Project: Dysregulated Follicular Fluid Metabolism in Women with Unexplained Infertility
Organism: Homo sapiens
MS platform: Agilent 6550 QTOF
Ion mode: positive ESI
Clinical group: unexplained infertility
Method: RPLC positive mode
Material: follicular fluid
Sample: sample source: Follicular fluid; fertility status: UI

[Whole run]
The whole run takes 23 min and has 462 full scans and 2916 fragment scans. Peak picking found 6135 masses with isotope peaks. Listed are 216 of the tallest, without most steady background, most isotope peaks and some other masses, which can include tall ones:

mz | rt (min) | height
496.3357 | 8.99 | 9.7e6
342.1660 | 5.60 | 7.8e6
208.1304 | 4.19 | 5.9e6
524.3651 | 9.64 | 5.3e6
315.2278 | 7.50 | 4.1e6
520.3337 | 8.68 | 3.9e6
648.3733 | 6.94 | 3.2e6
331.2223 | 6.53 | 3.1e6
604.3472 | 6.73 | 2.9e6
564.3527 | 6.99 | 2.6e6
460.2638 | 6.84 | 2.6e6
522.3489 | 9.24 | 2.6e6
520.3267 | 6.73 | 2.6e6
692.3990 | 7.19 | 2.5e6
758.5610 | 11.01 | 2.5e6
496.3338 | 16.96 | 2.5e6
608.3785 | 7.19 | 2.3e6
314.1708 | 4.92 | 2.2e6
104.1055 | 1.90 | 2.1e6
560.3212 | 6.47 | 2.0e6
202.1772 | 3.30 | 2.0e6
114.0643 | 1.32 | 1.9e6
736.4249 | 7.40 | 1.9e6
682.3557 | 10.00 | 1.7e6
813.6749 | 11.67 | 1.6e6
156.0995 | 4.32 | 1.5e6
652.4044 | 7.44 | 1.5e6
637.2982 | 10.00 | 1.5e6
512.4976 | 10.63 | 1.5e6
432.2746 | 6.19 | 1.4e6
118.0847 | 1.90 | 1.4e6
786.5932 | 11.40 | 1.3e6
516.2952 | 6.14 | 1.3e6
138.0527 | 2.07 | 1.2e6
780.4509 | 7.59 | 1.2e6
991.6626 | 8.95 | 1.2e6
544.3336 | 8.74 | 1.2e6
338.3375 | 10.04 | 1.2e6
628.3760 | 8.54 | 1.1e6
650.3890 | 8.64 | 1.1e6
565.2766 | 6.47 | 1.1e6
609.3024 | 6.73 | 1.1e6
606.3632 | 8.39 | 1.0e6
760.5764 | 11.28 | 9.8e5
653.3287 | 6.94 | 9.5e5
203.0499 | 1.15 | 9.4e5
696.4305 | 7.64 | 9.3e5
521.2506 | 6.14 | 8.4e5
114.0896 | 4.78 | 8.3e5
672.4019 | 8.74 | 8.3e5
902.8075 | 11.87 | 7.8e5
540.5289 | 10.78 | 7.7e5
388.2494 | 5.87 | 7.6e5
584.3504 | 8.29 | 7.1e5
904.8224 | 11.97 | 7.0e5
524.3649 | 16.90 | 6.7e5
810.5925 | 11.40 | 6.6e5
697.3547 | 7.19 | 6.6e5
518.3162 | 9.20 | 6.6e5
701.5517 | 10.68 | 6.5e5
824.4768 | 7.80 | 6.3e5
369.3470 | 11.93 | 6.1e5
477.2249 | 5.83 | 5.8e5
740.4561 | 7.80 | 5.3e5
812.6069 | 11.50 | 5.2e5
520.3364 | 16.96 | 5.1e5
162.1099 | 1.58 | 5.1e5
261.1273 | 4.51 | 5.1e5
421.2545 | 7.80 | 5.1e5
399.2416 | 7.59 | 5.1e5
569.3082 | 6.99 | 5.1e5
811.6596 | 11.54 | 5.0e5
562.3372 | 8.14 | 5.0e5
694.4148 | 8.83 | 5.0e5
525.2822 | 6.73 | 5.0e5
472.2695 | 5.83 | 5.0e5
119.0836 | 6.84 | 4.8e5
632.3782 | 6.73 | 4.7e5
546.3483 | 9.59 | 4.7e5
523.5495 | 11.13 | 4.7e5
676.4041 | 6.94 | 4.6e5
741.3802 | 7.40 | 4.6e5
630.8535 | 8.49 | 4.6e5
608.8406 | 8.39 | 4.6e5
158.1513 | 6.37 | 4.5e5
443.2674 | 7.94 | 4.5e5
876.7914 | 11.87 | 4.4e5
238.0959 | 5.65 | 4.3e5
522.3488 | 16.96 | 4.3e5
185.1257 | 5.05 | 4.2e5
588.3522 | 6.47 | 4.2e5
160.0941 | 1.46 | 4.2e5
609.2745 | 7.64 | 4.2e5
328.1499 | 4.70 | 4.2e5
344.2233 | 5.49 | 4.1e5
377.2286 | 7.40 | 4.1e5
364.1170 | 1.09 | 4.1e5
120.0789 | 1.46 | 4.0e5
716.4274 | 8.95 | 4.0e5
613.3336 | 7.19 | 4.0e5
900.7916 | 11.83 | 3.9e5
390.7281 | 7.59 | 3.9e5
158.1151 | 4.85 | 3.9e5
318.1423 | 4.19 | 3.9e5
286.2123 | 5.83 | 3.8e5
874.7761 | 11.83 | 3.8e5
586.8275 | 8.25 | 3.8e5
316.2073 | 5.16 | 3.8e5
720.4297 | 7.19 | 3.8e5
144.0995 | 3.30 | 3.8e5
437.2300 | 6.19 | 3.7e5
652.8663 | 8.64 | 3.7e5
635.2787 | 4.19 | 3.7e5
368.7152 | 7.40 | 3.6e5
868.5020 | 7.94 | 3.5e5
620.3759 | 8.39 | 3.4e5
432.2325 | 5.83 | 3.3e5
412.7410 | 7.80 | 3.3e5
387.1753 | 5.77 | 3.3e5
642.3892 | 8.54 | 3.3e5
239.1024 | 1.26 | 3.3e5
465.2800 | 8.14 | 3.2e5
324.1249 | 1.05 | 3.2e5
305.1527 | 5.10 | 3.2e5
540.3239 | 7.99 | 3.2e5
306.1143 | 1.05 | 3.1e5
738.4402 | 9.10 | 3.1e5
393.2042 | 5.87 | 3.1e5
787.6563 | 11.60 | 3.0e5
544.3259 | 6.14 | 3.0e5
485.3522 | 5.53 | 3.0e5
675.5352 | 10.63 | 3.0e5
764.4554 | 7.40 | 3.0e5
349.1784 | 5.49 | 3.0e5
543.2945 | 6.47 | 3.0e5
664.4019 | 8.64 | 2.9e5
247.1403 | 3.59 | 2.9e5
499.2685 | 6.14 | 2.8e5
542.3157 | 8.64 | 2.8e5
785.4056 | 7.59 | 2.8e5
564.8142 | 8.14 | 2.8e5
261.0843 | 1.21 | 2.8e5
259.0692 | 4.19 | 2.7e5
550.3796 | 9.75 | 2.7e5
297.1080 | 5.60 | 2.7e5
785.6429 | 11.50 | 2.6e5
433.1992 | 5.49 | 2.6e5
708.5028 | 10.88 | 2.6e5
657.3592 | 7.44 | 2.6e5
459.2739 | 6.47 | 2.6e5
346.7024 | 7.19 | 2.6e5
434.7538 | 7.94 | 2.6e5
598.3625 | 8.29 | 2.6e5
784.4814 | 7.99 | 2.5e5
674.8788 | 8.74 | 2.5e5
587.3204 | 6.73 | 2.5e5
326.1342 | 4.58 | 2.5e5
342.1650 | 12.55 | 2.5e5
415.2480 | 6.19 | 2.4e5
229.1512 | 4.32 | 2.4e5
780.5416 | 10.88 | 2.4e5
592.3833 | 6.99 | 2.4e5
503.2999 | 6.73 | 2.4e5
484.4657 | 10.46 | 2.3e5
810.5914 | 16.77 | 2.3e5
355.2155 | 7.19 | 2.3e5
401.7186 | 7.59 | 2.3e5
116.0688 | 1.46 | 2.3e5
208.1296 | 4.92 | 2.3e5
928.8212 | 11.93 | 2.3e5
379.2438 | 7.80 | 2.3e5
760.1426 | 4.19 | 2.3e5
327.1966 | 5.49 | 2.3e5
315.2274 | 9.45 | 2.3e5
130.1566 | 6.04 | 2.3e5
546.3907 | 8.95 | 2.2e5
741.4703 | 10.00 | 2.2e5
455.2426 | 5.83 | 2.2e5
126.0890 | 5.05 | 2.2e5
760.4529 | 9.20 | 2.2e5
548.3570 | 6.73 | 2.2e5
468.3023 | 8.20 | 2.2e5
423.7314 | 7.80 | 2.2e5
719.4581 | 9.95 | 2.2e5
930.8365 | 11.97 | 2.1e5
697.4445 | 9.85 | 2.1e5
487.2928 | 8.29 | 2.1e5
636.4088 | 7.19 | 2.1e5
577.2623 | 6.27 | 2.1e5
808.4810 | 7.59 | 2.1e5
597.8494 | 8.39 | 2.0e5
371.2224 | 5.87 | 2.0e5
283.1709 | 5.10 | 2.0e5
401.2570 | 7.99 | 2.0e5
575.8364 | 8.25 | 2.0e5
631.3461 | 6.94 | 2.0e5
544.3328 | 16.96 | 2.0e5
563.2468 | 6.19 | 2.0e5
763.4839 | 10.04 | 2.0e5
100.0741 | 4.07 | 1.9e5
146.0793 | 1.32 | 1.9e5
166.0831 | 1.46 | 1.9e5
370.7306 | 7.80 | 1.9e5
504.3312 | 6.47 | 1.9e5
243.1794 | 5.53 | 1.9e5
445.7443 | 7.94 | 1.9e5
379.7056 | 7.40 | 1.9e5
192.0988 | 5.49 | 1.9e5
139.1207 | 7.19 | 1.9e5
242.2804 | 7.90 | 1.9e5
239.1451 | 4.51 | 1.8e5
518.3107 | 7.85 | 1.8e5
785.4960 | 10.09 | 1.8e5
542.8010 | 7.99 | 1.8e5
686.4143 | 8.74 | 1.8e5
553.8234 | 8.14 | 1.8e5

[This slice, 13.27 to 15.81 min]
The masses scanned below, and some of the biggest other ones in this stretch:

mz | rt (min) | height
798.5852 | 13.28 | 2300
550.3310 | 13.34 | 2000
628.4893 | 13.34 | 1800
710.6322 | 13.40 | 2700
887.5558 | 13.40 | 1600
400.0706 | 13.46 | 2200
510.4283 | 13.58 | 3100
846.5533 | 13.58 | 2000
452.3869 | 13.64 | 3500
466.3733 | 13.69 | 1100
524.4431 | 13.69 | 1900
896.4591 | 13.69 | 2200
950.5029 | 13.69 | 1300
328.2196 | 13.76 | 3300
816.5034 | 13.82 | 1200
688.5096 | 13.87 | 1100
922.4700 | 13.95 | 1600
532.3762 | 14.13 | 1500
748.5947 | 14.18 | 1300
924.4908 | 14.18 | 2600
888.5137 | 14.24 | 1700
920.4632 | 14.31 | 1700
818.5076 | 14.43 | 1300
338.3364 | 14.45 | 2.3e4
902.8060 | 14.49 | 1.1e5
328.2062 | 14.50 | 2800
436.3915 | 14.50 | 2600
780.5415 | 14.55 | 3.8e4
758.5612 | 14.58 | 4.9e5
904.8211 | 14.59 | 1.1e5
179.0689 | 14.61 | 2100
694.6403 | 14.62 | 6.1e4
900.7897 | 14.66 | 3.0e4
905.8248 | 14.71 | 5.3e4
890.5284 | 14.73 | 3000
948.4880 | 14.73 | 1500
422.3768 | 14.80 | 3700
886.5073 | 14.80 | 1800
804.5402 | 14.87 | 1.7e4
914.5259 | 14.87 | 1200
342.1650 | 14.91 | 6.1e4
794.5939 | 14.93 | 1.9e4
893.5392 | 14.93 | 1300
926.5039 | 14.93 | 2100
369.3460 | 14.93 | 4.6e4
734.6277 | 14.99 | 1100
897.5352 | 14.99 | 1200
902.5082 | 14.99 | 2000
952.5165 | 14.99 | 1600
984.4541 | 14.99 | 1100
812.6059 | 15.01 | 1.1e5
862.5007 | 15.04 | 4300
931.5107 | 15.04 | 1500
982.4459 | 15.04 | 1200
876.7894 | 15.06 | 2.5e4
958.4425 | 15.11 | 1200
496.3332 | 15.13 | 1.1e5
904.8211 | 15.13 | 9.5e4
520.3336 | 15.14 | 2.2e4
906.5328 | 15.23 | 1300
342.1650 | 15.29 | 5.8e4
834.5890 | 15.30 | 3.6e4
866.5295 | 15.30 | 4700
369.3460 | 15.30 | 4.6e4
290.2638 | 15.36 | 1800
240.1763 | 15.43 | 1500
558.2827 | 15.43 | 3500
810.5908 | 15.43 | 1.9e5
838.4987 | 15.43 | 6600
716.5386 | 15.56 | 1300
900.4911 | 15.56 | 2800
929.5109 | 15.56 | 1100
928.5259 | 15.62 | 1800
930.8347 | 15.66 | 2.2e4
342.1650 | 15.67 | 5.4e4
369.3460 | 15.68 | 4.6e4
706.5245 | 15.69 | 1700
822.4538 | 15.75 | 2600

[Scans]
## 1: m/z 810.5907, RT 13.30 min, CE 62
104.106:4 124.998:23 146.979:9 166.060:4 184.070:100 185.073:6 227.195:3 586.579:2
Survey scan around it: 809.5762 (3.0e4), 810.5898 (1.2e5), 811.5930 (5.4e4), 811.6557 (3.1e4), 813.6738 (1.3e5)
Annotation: Ion formula C46H85NO8P+; adduct and structure open. This scan alone may not settle the call.

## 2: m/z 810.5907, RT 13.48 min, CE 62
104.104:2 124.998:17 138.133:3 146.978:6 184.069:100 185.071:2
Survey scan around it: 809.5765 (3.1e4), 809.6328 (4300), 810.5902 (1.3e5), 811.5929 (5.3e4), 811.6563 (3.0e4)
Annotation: Ion formula C46H85NO8P+; adduct and structure open. This scan alone may not settle the call.

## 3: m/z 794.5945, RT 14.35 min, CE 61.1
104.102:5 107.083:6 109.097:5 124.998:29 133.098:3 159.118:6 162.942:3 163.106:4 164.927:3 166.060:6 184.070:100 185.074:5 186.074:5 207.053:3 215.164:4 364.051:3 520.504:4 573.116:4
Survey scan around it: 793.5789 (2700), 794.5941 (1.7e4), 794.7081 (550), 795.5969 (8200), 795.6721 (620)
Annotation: Ion formula C46H85NO7P+; adduct and structure open. This scan alone may not settle the call.

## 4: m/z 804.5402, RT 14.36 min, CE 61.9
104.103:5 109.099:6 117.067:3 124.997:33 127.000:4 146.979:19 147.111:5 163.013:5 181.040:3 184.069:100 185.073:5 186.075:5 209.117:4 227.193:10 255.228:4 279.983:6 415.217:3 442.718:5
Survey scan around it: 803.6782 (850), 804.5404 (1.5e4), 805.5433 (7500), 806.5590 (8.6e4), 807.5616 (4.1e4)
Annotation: Ion formula probably C44H80NNaO8P+. This ion alone may not settle the call. Confidence 0.51.

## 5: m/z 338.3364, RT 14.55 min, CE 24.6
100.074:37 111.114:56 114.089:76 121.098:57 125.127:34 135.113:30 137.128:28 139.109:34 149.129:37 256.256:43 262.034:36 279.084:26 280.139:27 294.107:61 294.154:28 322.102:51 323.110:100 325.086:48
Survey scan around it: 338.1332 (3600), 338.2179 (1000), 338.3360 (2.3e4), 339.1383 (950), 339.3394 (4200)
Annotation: Not annotated.

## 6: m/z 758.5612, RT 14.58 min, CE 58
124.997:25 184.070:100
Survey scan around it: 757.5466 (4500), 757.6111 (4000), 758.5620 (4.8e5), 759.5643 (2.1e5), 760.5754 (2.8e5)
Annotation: Ion formula C42H81NO8P+; adduct and structure open. This scan alone may not settle the call.

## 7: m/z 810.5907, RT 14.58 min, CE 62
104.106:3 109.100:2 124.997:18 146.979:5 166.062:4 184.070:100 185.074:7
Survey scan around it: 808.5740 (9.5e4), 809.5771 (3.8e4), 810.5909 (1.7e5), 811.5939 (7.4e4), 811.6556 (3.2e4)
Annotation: Ion formula C46H85NO8P+; adduct and structure open. This scan alone may not settle the call.

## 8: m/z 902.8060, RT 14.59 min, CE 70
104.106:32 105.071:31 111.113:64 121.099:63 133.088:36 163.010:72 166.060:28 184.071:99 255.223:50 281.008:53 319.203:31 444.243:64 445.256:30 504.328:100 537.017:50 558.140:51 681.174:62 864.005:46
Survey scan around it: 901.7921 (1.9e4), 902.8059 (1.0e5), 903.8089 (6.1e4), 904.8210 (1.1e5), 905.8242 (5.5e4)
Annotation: Fragments with one fitting formula: 121.099 C9H13+, 104.106 C5H14NO+. Commonly read as 104.106 (choline), though other structures fit.

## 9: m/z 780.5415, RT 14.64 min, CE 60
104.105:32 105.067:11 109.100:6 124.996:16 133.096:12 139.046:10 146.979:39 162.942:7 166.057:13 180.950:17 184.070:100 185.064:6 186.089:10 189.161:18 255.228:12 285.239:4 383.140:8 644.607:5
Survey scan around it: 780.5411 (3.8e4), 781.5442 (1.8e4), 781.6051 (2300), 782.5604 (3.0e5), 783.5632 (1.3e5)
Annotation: Fragments with one fitting formula: 133.096 C5H13N2O2+, 109.100 C8H13+, 104.105 C5H14NO+. Commonly read as 104.105 (choline), though other structures fit.

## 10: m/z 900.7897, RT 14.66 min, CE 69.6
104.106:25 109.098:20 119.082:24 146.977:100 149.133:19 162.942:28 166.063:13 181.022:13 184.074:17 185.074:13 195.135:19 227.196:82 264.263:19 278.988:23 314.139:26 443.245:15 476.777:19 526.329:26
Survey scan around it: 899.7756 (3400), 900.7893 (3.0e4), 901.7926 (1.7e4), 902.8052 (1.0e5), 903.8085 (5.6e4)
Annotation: Ion formula probably C57H106NO6+. This scan alone may not settle the call. Some main peaks are unassigned, so the spectrum may be mixed.

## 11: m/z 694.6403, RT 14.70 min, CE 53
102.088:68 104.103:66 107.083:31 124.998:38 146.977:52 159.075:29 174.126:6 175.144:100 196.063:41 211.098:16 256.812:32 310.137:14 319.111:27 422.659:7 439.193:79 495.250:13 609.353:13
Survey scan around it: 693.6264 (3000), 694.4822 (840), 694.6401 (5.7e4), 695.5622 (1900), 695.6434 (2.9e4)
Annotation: Ion formula probably C47H84NO2+. This scan alone may not settle the call. Some main peaks are unassigned, so the spectrum may be mixed.

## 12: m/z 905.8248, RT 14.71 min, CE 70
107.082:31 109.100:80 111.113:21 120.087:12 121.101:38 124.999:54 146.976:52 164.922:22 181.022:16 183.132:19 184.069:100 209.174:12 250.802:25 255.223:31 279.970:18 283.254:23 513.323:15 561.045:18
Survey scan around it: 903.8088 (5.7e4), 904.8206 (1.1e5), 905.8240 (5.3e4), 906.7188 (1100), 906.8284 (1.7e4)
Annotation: Ion formula probably C57H110NO6+. The selected precursor is its M+1 isotope peak.

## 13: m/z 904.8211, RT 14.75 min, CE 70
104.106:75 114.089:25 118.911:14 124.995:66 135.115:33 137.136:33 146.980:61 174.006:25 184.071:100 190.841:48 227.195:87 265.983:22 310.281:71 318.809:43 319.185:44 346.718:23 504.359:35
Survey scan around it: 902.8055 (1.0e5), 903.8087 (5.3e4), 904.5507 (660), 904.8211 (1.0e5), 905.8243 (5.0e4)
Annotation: Fragments with one fitting formula: 135.115 C10H15+, 104.106 C5H14NO+. Commonly read as 104.106 (choline), though other structures fit.

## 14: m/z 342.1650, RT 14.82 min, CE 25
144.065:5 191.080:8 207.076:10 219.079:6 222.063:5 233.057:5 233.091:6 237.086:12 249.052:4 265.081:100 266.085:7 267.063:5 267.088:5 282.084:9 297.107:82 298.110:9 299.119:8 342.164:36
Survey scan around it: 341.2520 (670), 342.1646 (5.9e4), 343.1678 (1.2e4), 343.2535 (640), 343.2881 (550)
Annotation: Candidate ion formulas, none certain: C13H29NO7P+, score 0.39. Losses from the precursor: C2H7N to 297.107.

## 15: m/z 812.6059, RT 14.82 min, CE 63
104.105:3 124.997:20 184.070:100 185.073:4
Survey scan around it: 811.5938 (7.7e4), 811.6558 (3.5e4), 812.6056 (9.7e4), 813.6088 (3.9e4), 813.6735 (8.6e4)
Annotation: Ion formula probably C46H85NO8P+. The selected precursor is its M+2 isotope peak.

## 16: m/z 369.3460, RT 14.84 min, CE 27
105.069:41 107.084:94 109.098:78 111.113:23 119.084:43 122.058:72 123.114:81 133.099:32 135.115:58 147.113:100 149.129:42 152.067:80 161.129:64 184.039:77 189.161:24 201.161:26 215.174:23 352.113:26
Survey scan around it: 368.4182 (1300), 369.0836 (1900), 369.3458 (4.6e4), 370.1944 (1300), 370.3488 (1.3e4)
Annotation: Fragments with one fitting formula: 105.069 C8H9+.

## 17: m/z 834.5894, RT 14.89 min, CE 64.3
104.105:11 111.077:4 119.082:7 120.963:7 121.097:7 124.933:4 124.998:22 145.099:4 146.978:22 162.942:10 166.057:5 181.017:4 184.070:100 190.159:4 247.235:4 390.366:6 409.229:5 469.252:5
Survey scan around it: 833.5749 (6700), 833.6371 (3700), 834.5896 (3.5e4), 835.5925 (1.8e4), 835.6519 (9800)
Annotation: Ion formula probably C46H86NNaO8P+. This ion alone may not settle the call. Confidence 0.78.
Annotated peaks:
104.105 C5H14NO+
111.077 C5H12NaO+
162.942 C3O6P+
390.366 C24H49NNaO+
409.229 C17H39NaO7P+

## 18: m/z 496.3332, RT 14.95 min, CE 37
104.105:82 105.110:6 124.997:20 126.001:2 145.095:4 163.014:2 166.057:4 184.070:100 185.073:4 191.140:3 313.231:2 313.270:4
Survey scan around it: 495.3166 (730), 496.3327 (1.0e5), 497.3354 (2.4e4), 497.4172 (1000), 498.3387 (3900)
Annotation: Ion formula probably C24H51NO7P+. This scan alone may not settle the call.

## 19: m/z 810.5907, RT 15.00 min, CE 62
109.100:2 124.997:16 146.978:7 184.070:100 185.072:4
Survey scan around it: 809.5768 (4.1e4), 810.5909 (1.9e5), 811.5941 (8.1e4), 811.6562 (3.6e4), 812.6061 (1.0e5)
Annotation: Ion formula C46H85NO8P+; adduct and structure open. This scan alone may not settle the call.

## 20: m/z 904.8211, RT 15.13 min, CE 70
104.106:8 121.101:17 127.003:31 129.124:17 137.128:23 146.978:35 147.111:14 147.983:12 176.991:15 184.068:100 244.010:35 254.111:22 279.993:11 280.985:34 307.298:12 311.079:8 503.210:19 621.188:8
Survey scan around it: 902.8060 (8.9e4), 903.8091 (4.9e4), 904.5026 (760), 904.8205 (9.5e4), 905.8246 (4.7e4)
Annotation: Ion formula probably C57H110NO6+. This scan alone may not settle the call. Some main peaks are unassigned, so the spectrum may be mixed.

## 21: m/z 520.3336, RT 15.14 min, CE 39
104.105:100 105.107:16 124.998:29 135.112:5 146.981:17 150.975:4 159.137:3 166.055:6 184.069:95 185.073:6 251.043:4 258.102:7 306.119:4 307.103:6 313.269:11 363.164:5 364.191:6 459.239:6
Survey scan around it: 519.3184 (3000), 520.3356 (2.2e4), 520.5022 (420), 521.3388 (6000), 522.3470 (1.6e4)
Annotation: Ion formula C26H51NO7P+; adduct and structure open. This scan alone may not settle the call.

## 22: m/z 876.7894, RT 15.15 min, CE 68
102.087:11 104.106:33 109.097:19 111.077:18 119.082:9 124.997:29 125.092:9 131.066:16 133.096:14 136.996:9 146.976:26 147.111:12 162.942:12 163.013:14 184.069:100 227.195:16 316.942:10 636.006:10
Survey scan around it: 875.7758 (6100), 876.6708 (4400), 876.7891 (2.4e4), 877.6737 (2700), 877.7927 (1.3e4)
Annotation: Ion formula probably C55H106NO6+. This scan alone may not settle the call. Some main peaks are unassigned, so the spectrum may be mixed.

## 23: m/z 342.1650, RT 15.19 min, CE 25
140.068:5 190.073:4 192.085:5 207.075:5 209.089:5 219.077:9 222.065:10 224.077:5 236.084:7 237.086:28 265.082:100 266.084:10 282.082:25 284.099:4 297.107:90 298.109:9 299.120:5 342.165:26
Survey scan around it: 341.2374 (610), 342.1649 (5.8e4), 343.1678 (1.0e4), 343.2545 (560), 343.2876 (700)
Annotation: Losses from the precursor: C2H7N to 297.107.

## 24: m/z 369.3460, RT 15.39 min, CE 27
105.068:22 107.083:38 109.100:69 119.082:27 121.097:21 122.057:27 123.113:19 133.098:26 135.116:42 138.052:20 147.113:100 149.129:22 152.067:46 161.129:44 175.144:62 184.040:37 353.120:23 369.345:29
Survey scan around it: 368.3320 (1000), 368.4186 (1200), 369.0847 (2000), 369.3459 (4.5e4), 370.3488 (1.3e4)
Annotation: Fragments with one fitting formula: 135.116 C10H15+, 109.100 C8H13+.

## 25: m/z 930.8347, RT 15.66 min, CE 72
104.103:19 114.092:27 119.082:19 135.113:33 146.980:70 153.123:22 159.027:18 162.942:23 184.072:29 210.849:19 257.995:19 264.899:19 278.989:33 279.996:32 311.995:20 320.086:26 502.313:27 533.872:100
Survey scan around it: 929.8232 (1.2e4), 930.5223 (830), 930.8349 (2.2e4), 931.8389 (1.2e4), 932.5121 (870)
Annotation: Ion formula probably C59H110NO6+. The selected precursor is its M+2 isotope peak.

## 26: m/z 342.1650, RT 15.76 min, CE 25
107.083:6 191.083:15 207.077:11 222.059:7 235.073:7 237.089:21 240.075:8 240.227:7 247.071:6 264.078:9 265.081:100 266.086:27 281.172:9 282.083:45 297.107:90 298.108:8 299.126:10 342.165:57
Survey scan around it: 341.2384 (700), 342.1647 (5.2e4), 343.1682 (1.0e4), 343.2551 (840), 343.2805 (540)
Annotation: Candidate ion formulas, none certain: C13H29NO7P+, score 0.50. Losses from the precursor: C2H7N to 297.107.

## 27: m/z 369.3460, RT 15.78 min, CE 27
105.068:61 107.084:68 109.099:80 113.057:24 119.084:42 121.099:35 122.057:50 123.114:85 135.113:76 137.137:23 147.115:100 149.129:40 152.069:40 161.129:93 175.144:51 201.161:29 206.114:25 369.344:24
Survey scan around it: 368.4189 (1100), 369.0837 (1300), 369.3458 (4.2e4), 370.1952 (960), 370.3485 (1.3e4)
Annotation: Fragments with one fitting formula: 119.084 C9H11+.

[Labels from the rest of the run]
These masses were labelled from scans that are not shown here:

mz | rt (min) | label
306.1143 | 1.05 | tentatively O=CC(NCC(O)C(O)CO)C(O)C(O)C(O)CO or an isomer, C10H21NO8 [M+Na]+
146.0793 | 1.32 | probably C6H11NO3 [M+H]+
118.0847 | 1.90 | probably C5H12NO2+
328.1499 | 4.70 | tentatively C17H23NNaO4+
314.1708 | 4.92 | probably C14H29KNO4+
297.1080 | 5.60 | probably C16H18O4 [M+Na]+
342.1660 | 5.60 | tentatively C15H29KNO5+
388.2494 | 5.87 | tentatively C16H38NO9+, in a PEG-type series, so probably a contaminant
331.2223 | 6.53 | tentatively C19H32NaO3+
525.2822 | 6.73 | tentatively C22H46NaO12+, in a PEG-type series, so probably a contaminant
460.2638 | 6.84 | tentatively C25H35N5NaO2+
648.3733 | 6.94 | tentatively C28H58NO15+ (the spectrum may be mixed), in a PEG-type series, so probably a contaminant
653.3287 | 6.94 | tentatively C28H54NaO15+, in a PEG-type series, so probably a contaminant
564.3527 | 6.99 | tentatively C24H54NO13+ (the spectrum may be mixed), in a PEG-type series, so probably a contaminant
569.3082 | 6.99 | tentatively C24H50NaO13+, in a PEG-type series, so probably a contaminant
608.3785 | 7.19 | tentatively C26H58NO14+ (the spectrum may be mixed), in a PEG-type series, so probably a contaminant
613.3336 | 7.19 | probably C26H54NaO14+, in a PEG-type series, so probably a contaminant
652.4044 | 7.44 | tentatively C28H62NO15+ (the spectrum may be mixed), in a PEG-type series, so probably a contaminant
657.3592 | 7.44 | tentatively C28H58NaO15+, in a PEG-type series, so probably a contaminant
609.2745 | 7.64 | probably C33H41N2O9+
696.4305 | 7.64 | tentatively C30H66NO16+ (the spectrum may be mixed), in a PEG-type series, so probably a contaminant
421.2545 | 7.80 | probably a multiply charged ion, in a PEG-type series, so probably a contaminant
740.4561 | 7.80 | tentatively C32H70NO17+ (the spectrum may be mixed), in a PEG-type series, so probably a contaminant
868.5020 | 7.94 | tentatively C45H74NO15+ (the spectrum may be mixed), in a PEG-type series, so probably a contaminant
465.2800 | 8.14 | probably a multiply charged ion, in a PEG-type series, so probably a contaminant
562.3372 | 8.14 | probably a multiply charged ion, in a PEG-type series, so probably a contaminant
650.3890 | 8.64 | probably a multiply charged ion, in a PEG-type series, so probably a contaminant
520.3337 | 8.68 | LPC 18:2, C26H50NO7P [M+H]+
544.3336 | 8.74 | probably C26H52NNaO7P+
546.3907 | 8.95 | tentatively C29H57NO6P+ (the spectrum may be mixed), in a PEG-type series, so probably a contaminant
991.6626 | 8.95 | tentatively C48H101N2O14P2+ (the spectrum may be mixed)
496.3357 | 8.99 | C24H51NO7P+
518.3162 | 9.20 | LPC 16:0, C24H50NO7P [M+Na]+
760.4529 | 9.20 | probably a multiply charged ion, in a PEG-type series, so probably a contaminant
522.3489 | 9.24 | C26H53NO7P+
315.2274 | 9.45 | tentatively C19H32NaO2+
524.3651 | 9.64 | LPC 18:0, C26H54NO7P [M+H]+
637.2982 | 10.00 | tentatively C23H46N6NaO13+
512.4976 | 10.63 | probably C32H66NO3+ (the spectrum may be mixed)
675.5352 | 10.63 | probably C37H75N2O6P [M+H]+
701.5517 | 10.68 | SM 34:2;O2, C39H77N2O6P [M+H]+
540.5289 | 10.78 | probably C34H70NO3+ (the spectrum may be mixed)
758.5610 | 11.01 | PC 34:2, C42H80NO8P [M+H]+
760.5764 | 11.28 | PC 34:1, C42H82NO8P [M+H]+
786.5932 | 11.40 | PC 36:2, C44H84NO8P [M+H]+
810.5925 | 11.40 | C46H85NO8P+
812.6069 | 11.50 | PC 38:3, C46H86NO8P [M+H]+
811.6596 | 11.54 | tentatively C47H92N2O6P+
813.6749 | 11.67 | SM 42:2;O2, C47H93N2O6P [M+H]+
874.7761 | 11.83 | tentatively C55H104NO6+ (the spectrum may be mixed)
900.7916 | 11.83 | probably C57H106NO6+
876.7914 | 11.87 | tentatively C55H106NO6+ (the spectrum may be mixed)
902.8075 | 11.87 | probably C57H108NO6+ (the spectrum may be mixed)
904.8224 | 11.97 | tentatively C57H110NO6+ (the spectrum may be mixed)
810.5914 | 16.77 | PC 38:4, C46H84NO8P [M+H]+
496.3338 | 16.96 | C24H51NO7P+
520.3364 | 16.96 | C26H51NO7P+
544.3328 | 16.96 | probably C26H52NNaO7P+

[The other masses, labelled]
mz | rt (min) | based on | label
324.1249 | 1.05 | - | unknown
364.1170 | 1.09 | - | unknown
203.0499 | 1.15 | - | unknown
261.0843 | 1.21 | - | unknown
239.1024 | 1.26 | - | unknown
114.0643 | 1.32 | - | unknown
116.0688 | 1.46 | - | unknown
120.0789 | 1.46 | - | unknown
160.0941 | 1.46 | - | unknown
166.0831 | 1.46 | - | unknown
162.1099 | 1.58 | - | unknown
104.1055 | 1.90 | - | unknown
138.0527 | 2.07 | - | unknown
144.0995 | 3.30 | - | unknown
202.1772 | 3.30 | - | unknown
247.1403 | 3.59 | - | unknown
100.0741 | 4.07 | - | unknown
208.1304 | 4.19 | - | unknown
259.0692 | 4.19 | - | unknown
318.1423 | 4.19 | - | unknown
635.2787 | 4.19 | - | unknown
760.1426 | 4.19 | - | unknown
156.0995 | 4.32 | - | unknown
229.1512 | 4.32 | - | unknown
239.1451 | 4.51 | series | probably a PEG-type polymer or detergent, one of a series with steps of C2H4O
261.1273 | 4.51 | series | probably a PEG-type polymer or detergent, one of a series with steps of C2H4O
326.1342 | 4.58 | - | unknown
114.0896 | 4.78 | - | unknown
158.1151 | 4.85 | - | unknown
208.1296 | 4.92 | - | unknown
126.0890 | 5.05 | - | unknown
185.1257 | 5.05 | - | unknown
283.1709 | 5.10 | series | probably a PEG-type polymer or detergent, one of a series with steps of C2H4O
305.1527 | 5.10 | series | probably a PEG-type polymer or detergent, one of a series with steps of C2H4O
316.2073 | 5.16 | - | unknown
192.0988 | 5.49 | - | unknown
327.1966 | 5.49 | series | probably a PEG-type polymer or detergent, one of a series with steps of C2H4O
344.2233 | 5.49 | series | probably a PEG-type polymer or detergent, one of a series with steps of C2H4O
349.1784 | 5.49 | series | probably a PEG-type polymer or detergent, one of a series with steps of C2H4O
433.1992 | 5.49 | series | probably a PEG-type polymer or detergent, one of a series with steps of C2H4O
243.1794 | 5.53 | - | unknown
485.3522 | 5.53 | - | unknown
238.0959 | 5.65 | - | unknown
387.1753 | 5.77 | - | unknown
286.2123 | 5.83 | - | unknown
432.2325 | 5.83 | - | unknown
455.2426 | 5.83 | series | probably a PEG-type polymer or detergent, one of a series with steps of C2H4O
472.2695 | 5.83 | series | probably a PEG-type polymer or detergent, one of a series with steps of C2H4O
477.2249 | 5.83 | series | probably a PEG-type polymer or detergent, one of a series with steps of C2H4O
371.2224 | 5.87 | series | probably a PEG-type polymer or detergent, one of a series with steps of C2H4O
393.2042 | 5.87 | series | probably a PEG-type polymer or detergent, one of a series with steps of C2H4O
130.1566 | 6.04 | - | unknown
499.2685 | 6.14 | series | probably a PEG-type polymer or detergent, one of a series with steps of C2H4O
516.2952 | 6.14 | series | probably a PEG-type polymer or detergent, one of a series with steps of C2H4O
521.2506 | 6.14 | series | probably a PEG-type polymer or detergent, one of a series with steps of C2H4O
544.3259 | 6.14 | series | probably a PEG-type polymer or detergent, one of a series with steps of C2H4O
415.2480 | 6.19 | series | probably a PEG-type polymer or detergent, one of a series with steps of C2H4O
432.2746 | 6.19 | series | probably a PEG-type polymer or detergent, one of a series with steps of C2H4O
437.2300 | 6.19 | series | probably a PEG-type polymer or detergent, one of a series with steps of C2H4O
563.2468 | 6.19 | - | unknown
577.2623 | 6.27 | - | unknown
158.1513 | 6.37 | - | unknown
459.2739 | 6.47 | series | probably a PEG-type polymer or detergent, one of a series with steps of C2H4O
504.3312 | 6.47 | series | probably a PEG-type polymer or detergent, one of a series with steps of C2H4O
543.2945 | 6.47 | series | probably a PEG-type polymer or detergent, one of a series with steps of C2H4O
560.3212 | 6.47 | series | probably a PEG-type polymer or detergent, one of a series with steps of C2H4O
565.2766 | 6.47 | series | probably a PEG-type polymer or detergent, one of a series with steps of C2H4O
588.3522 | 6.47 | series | probably a PEG-type polymer or detergent, one of a series with steps of C2H4O
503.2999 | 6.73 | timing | probably [M+H]+ of the molecule that gives 525.2822 (tentatively C22H46O12), in a PEG-type series, so probably a contaminant
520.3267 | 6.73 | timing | probably [M+NH4]+ of the molecule that gives 525.2822 (tentatively C22H46O12), in a PEG-type series, so probably a contaminant
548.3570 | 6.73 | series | probably a PEG-type polymer or detergent, one of a series with steps of C2H4O
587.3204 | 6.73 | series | probably a PEG-type polymer or detergent, one of a series with steps of C2H4O
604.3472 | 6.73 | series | probably a PEG-type polymer or detergent, one of a series with steps of C2H4O
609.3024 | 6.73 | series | probably a PEG-type polymer or detergent, one of a series with steps of C2H4O
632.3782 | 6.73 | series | probably a PEG-type polymer or detergent, one of a series with steps of C2H4O
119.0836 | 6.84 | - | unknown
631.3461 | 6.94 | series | probably a PEG-type polymer or detergent, one of a series with steps of C2H4O
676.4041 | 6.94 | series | probably a PEG-type polymer or detergent, one of a series with steps of C2H4O
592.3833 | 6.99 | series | probably a PEG-type polymer or detergent, one of a series with steps of C2H4O
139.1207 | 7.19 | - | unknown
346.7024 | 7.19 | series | probably a PEG-type polymer or detergent, one of a series with steps of C2H4O
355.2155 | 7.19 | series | probably a PEG-type polymer or detergent, one of a series with steps of C2H4O
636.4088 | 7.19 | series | probably a PEG-type polymer or detergent, one of a series with steps of C2H4O
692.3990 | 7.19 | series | probably a PEG-type polymer or detergent, one of a series with steps of C2H4O
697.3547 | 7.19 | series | probably a PEG-type polymer or detergent, one of a series with steps of C2H4O
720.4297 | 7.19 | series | probably a PEG-type polymer or detergent, one of a series with steps of C2H4O
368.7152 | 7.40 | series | probably a PEG-type polymer or detergent, one of a series with steps of C2H4O
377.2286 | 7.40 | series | probably a PEG-type polymer or detergent, one of a series with steps of C2H4O
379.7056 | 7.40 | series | probably a PEG-type polymer or detergent, one of a series with steps of C2H4O
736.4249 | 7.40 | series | probably a PEG-type polymer or detergent, one of a series with steps of C2H4O
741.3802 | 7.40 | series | probably a PEG-type polymer or detergent, one of a series with steps of C2H4O
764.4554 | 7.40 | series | probably a PEG-type polymer or detergent, one of a series with steps of C2H4O
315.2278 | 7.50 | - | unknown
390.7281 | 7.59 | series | probably a PEG-type polymer or detergent, one of a series with steps of C2H4O
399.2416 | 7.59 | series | probably a PEG-type polymer or detergent, one of a series with steps of C2H4O
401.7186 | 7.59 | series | probably a PEG-type polymer or detergent, one of a series with steps of C2H4O
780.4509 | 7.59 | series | probably a PEG-type polymer or detergent, one of a series with steps of C2H4O
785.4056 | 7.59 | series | probably a PEG-type polymer or detergent, one of a series with steps of C2H4O
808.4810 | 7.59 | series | probably a PEG-type polymer or detergent, one of a series with steps of C2H4O
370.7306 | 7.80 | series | probably a PEG-type polymer or detergent, one of a series with steps of C2H4O
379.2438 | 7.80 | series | probably a PEG-type polymer or detergent, one of a series with steps of C2H4O
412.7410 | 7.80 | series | probably a PEG-type polymer or detergent, one of a series with steps of C2H4O
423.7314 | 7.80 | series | probably a PEG-type polymer or detergent, one of a series with steps of C2H4O
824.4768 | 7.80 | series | probably a PEG-type polymer or detergent, one of a series with steps of C2H4O
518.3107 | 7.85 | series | probably a PEG-type polymer or detergent, one of a series with steps of C2H4O
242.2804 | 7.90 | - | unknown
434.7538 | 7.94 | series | probably a PEG-type polymer or detergent, one of a series with steps of C2H4O
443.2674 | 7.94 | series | probably a PEG-type polymer or detergent, one of a series with steps of C2H4O
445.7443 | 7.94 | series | probably a PEG-type polymer or detergent, one of a series with steps of C2H4O
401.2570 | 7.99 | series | probably a PEG-type polymer or detergent, one of a series with steps of C2H4O
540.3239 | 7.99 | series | probably a PEG-type polymer or detergent, one of a series with steps of C2H4O
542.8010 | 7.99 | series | probably a PEG-type polymer or detergent, one of a series with steps of C2H4O
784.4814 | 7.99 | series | probably a PEG-type polymer or detergent, one of a series with steps of C2H4O
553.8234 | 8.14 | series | probably a PEG-type polymer or detergent, one of a series with steps of C2H4O
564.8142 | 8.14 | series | probably a PEG-type polymer or detergent, one of a series with steps of C2H4O
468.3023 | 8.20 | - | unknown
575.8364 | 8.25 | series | probably a PEG-type polymer or detergent, one of a series with steps of C2H4O
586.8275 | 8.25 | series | probably a PEG-type polymer or detergent, one of a series with steps of C2H4O
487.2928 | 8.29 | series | probably a PEG-type polymer or detergent, one of a series with steps of C2H4O
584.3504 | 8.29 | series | probably a PEG-type polymer or detergent, one of a series with steps of C2H4O
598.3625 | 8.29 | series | probably a PEG-type polymer or detergent, one of a series with steps of C2H4O
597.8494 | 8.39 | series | probably a PEG-type polymer or detergent, one of a series with steps of C2H4O
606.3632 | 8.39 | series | probably a PEG-type polymer or detergent, one of a series with steps of C2H4O
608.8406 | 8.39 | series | probably a PEG-type polymer or detergent, one of a series with steps of C2H4O
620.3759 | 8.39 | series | probably a PEG-type polymer or detergent, one of a series with steps of C2H4O
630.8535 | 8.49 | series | probably a PEG-type polymer or detergent, one of a series with steps of C2H4O
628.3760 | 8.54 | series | probably a PEG-type polymer or detergent, one of a series with steps of C2H4O
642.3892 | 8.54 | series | probably a PEG-type polymer or detergent, one of a series with steps of C2H4O
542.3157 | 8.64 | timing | probably [M+Na]+ of the molecule that gives 520.3337 (LPC 18:2)
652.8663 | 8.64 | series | probably a PEG-type polymer or detergent, one of a series with steps of C2H4O
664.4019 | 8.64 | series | probably a PEG-type polymer or detergent, one of a series with steps of C2H4O
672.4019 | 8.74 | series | probably a PEG-type polymer or detergent, one of a series with steps of C2H4O
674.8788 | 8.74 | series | probably a PEG-type polymer or detergent, one of a series with steps of C2H4O
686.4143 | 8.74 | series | probably a PEG-type polymer or detergent, one of a series with steps of C2H4O
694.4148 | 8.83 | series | probably a PEG-type polymer or detergent, one of a series with steps of C2H4O
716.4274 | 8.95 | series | probably a PEG-type polymer or detergent, one of a series with steps of C2H4O
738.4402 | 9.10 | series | probably a PEG-type polymer or detergent, one of a series with steps of C2H4O
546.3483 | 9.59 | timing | probably [M+Na]+ of the molecule that gives 524.3651 (LPC 18:0)
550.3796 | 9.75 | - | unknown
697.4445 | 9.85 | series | probably a PEG-type polymer or detergent, one of a series with steps of C2H4O
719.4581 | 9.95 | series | probably a PEG-type polymer or detergent, one of a series with steps of C2H4O
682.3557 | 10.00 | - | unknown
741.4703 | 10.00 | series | probably a PEG-type polymer or detergent, one of a series with steps of C2H4O
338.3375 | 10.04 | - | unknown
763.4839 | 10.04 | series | probably a PEG-type polymer or detergent, one of a series with steps of C2H4O
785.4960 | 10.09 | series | probably a PEG-type polymer or detergent, one of a series with steps of C2H4O
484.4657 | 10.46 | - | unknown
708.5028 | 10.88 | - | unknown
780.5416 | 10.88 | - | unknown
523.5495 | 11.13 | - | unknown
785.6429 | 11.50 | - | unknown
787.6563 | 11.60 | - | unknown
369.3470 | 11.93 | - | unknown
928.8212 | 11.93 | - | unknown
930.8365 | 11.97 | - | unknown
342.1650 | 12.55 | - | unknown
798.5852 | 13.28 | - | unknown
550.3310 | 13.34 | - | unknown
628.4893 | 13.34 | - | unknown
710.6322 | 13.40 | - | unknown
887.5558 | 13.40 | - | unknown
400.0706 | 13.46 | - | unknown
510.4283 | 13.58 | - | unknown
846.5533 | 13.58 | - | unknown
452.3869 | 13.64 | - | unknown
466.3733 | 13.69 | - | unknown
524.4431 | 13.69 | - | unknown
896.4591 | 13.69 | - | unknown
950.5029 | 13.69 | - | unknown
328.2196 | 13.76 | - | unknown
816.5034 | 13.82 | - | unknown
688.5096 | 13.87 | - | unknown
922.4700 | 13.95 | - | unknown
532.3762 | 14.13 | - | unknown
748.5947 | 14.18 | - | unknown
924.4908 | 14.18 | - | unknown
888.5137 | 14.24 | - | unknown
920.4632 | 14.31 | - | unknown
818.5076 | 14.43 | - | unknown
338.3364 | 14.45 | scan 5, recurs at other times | unknown (perhaps background, or a peak's tail)
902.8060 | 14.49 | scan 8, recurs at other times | unknown (perhaps background, or a peak's tail)
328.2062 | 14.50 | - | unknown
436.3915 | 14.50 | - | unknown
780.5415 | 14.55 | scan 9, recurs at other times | unknown (perhaps background, or a peak's tail)
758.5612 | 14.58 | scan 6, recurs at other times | probably C42H81NO8P+ (perhaps background, or a peak's tail)
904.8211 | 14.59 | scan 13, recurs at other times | unknown (perhaps background, or a peak's tail)
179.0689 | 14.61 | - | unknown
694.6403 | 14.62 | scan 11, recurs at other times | tentatively C47H84NO2+ (the spectrum may be mixed) (perhaps background, or a peak's tail)
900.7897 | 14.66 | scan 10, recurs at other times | tentatively C57H106NO6+ (the spectrum may be mixed) (perhaps background, or a peak's tail)
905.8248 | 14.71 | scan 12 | perhaps an isotope peak of C57H110NO6+
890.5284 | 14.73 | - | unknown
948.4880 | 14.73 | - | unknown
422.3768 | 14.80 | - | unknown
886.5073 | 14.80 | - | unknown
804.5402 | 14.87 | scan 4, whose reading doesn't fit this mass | unknown
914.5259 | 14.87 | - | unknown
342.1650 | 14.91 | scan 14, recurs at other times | unknown (perhaps background, or a peak's tail)
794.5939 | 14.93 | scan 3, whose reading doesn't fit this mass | unknown
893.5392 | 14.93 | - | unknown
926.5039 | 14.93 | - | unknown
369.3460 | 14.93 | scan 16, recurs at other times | unknown (perhaps background, or a peak's tail)
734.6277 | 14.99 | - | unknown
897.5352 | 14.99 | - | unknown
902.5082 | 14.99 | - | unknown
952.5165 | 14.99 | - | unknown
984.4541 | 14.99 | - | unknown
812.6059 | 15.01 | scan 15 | perhaps an isotope peak of C46H85NO8P+
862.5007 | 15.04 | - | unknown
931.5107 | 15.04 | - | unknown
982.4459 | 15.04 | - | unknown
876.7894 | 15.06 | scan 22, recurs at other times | tentatively C55H106NO6+ (the spectrum may be mixed) (perhaps background, or a peak's tail)
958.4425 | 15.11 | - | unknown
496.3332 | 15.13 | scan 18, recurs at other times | tentatively C24H51NO7P+ (perhaps background, or a peak's tail)
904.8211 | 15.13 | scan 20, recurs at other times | tentatively C57H110NO6+ (the spectrum may be mixed) (perhaps background, or a peak's tail)
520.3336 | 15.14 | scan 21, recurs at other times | probably C26H51NO7P+ (perhaps background, or a peak's tail)
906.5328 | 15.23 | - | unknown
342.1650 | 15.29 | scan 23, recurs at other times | unknown (perhaps background, or a peak's tail)
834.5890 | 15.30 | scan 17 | tentatively C46H86NNaO8P+
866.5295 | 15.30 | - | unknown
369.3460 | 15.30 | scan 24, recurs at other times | unknown (perhaps background, or a peak's tail)
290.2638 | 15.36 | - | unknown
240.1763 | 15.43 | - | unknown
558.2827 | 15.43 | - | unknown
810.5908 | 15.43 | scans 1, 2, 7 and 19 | probably C46H85NO8P+
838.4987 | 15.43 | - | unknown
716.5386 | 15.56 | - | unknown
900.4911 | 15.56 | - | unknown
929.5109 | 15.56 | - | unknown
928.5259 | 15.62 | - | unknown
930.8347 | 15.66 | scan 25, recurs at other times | perhaps an isotope peak of C59H110NO6+ (perhaps background, or a peak's tail)
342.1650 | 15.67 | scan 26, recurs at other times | unknown (perhaps background, or a peak's tail)
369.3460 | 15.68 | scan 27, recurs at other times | unknown (perhaps background, or a peak's tail)
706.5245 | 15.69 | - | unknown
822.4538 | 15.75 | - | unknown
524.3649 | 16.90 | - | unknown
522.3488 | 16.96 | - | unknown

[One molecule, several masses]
- At 6.73 min, 3 masses probably come from one molecule, C22H46O12, in a PEG-type series, so probably a contaminant: 525.2822 [M+Na]+, 503.2999 [M+H]+ and 520.3267 [M+NH4]+.
- At 8.68 min, 2 masses probably come from one molecule, LPC 18:2 (C26H50NO7P): 520.3337 [M+H]+ and 542.3157 [M+Na]+.
- At 9.64 min, 2 masses probably come from one molecule, LPC 18:0 (C26H54NO7P): 524.3651 [M+H]+ and 546.3483 [M+Na]+.